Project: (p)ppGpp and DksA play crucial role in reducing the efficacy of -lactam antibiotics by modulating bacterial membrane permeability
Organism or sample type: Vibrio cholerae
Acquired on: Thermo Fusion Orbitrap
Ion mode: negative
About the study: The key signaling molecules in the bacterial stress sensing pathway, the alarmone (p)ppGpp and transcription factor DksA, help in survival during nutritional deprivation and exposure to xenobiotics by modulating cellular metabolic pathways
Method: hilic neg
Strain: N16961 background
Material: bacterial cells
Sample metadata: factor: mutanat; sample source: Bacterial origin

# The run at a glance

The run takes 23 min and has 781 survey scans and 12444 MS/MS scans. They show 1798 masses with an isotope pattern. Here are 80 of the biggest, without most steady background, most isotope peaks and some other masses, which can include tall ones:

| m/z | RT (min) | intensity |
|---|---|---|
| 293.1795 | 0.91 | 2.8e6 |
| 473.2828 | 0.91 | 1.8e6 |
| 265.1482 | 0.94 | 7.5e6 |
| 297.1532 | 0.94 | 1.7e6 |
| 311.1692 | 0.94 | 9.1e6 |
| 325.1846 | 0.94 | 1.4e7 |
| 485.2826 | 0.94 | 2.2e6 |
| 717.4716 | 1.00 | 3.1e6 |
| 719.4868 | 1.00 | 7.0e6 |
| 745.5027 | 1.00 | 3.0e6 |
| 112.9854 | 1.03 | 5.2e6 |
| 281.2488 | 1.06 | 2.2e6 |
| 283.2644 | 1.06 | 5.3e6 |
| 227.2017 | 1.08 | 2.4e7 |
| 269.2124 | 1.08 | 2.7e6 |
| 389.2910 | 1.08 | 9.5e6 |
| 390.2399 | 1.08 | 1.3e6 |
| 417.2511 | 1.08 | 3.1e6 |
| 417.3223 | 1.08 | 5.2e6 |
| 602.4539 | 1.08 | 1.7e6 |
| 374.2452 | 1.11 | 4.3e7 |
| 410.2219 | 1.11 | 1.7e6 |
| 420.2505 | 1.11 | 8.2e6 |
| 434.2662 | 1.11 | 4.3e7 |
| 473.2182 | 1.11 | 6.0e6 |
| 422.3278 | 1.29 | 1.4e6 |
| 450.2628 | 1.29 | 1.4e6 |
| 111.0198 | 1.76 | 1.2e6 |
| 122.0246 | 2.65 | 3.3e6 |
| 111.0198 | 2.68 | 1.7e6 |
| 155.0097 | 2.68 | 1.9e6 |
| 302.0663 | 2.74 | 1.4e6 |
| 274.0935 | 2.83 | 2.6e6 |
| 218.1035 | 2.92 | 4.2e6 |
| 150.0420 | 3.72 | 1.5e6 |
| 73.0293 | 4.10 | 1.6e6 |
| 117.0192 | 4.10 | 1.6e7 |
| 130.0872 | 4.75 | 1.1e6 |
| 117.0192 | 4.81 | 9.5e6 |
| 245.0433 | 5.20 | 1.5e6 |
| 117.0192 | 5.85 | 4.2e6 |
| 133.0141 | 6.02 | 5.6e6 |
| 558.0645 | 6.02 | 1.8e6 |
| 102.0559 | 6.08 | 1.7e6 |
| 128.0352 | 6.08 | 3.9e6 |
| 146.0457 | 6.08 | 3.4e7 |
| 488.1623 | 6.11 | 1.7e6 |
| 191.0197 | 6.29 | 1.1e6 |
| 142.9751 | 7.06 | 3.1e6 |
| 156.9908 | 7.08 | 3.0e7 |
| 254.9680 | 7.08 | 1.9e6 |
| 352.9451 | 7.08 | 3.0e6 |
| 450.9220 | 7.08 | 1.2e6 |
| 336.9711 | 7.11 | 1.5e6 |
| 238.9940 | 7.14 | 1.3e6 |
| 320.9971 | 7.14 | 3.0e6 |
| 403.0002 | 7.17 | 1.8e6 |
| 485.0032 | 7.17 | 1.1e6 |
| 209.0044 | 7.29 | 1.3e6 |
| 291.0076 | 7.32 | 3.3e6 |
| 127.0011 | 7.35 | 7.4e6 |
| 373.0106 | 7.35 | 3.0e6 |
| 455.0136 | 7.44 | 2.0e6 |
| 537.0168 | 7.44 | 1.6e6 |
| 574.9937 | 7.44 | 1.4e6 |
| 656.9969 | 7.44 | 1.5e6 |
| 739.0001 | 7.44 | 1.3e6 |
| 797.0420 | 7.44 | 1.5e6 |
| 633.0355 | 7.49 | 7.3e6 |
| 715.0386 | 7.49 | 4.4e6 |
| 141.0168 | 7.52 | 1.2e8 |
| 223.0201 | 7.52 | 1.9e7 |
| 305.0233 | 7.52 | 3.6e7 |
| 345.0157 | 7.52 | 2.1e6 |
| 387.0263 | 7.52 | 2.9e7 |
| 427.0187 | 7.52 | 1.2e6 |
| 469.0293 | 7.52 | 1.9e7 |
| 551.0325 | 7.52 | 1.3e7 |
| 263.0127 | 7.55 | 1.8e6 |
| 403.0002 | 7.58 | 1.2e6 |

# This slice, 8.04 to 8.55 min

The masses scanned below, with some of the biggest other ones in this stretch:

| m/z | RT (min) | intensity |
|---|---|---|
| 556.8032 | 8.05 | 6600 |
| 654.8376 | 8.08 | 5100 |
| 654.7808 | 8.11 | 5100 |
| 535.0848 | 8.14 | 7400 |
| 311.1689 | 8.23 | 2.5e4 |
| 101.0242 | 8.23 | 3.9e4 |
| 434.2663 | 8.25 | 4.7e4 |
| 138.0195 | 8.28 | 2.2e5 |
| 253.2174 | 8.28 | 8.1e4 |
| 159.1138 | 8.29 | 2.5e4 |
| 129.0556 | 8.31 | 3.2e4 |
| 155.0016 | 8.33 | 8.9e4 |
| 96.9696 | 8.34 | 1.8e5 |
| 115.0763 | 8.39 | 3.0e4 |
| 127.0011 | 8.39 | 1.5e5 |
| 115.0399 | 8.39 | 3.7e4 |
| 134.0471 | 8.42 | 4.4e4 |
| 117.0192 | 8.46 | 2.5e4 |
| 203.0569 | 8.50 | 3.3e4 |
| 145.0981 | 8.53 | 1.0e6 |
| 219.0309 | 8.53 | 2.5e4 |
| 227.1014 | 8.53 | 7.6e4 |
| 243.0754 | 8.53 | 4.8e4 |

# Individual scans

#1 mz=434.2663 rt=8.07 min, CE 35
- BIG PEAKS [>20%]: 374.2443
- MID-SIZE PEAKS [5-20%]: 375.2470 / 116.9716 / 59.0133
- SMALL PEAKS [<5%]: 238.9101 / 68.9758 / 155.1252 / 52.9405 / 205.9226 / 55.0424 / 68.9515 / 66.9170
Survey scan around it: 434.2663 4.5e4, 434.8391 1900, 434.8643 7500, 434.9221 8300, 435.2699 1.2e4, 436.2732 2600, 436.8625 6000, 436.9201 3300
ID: Ranked ion formulas (unconfirmed): C23H36N3O5- 0.40. Neutral losses: C2H4O2 to 374.2443.

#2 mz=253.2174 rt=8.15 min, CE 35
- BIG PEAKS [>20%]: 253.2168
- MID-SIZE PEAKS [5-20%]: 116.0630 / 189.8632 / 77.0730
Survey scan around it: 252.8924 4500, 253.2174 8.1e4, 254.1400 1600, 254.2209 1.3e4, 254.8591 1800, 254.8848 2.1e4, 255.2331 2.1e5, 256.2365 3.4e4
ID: Best ion formula, uncertain: C16H29O2-.

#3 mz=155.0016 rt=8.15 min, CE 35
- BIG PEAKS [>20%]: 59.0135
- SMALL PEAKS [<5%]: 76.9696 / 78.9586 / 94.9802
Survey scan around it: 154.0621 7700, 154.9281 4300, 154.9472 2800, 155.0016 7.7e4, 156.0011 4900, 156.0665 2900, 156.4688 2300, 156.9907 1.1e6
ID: Best ion formula, uncertain: C3H7O5S-. This spectrum alone may not be enough to confirm it.
Peak assignments:
59.0135 C2H3O2-
Chance of each structure for C3H8O5S [M-H]-:
LLQ, O=S(=O)(O)CC(O)CO: 0.45
2,2-dihydroxypropane-1-sulfonic acid, CC(O)(O)CS(=O)(=O)O: 0.03
something else: 0.52

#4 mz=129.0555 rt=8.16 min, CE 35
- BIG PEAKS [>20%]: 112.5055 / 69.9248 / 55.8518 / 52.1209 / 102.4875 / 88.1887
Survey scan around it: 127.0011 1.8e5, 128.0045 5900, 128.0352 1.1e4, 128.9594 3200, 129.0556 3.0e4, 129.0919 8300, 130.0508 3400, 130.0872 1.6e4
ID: Composition C6H9O3-; not identified further. This scan alone may not settle the call. Much of the strong signal is not assigned to this ion.

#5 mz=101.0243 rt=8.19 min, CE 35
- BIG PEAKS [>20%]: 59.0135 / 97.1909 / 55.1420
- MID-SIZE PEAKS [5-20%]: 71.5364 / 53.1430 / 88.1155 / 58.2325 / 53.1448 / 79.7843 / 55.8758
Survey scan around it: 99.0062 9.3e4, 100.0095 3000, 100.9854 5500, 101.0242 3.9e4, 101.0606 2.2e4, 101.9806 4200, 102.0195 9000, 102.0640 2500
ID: Composition C4H5O3-; not identified further. This scan alone may not settle the call. Much of the strong signal is not assigned to this ion.

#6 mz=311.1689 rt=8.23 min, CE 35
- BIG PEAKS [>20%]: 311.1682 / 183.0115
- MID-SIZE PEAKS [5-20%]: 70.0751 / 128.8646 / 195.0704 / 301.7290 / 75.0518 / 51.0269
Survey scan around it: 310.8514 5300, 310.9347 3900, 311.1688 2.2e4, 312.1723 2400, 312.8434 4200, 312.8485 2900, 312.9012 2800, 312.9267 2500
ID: Tentatively C11-LAS, CCCCCCC(CCCC)c1ccc(S(=O)(=O)O)cc1 or a related isomer (C17H28O3S, [M-H]-).

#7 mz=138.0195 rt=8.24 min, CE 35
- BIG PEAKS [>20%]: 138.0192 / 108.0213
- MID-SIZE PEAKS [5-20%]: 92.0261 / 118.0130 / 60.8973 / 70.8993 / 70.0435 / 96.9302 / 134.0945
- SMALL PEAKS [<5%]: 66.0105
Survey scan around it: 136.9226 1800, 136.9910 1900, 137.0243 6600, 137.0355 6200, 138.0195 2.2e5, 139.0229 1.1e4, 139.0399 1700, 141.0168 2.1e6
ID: Ion C6H4NO3-, likely [M-H]- of C6H5NO3; structure open.

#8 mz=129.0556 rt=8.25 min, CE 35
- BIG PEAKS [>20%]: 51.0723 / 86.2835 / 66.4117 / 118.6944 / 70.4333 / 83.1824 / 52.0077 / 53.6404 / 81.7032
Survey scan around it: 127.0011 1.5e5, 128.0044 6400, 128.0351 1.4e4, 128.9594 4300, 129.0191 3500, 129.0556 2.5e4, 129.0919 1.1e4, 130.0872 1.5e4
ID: Best ion formula, uncertain: C6H9O3-. This scan alone may not settle the call. Much of the strong signal is not assigned to this ion.

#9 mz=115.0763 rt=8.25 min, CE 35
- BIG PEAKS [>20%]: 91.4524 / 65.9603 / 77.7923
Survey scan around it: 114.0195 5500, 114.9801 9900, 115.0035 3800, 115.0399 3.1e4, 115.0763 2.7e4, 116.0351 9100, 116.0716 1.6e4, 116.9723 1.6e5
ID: Best ion formula, uncertain: C6H11O2-. This scan alone may not settle the call. Much of the strong signal is not assigned to this ion. The spectrum may be mixed.

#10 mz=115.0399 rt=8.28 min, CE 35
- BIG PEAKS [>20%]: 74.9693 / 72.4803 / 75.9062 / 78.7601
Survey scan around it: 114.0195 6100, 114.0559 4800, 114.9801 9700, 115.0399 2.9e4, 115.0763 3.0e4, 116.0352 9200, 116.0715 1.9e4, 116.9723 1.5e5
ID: Best ion formula, uncertain: C5H7O3-. This scan alone may not settle the call. Much of the strong signal is not assigned to this ion. The spectrum may be mixed.

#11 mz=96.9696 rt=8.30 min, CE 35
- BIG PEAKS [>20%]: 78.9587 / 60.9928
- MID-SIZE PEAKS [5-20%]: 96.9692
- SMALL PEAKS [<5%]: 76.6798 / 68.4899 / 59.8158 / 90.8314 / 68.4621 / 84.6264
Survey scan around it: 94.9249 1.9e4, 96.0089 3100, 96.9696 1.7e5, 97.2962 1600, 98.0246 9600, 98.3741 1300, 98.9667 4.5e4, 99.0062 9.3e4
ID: Ion CH2ClO3-, likely [M-H]- of CH3ClO3; structure open. This scan alone may not settle the call.
Peak assignments:
60.9928 CHO3-
78.9587 CClO2-
96.9692 precursor
Chance of each structure:
chloromethanetriol, OC(O)(O)Cl as [M-H]-: 0.32
Carbonic acid, O=C(O)O as [M+Cl]-: 0.06
something else: 0.62

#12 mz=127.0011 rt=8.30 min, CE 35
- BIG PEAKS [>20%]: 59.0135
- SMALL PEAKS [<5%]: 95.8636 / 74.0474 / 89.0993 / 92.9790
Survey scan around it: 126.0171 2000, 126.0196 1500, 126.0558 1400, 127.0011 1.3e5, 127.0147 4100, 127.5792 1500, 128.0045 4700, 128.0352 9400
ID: Best ion formula, uncertain: C3H4NaO4-. This ion alone may not settle the call.
Peak assignments:
59.0135 C2H3O2-

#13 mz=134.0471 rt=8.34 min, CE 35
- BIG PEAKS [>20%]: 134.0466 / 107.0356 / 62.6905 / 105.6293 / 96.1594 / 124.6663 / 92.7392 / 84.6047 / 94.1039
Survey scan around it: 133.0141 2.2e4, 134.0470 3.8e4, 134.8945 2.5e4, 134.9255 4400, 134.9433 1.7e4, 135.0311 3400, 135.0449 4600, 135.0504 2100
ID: Composition C5H4N5-; not identified further. This scan alone may not settle the call. Much of the strong signal is not assigned to this ion.

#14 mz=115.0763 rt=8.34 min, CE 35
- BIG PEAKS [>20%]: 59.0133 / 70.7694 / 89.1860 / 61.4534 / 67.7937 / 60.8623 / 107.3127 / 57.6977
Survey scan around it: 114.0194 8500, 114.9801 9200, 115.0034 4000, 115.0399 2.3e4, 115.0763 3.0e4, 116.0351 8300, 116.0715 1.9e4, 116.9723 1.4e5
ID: Composition C6H11O2-; not identified further. This scan alone may not settle the call. Much of the strong signal is not assigned to this ion. The spectrum may be mixed.

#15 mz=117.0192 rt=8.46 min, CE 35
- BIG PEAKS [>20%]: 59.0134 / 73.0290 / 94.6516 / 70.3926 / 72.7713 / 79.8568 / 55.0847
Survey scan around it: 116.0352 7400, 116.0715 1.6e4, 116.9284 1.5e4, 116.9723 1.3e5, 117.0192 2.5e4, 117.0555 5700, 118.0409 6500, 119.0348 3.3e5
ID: Best ion formula, uncertain: C4H5O4-. The spectrum may be mixed.
Peak assignments:
59.0134 C2H3O2-
73.0290 C3H5O2-

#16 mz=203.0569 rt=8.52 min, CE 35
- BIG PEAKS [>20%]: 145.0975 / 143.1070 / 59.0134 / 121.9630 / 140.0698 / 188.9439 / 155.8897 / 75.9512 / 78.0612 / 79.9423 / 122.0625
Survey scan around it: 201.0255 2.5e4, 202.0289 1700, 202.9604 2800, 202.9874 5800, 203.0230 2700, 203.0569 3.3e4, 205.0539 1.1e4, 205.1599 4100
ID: No annotation.

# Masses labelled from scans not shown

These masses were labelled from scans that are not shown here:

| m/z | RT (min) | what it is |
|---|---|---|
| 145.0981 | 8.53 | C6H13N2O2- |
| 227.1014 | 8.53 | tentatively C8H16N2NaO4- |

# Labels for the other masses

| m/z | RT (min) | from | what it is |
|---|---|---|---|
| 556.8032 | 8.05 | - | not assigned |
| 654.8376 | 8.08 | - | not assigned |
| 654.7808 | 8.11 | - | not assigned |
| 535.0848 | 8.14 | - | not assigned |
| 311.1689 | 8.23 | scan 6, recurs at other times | tentatively C11-LAS or an isomer, C17H28O3S [M-H]-, usually a lab contaminant (perhaps background, or a peak's tail) |
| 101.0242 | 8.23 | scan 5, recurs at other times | probably C4H5O3- (the spectrum may be mixed) (perhaps background, or a peak's tail) |
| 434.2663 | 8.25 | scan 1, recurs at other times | not assigned (perhaps background, or a peak's tail) |
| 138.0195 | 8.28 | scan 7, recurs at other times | probably C6H5NO3 [M-H]- (perhaps background, or a peak's tail) |
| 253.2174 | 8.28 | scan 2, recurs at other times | tentatively C16H29O2- (perhaps background, or a peak's tail) |
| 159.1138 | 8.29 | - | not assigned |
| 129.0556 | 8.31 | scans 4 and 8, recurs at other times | probably C6H9O3- (the spectrum may be mixed) (perhaps background, or a peak's tail) |
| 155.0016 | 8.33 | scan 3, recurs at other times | tentatively C3H7O5S- (perhaps background, or a peak's tail) |
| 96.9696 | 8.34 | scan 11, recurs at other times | probably CH3ClO3 [M-H]- (perhaps background, or a peak's tail) |
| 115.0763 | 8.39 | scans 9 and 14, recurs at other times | tentatively C6H11O2- (the spectrum may be mixed) (perhaps background, or a peak's tail) |
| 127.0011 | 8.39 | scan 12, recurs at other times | tentatively C3H4NaO4- (perhaps background, or a peak's tail) |
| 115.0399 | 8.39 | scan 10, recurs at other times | tentatively C5H7O3- (the spectrum may be mixed) (perhaps background, or a peak's tail) |
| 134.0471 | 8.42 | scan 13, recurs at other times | probably C5H4N5- (the spectrum may be mixed) (perhaps background, or a peak's tail) |
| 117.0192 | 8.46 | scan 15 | tentatively C4H5O4- (the spectrum may be mixed) |
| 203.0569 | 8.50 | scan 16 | not assigned |
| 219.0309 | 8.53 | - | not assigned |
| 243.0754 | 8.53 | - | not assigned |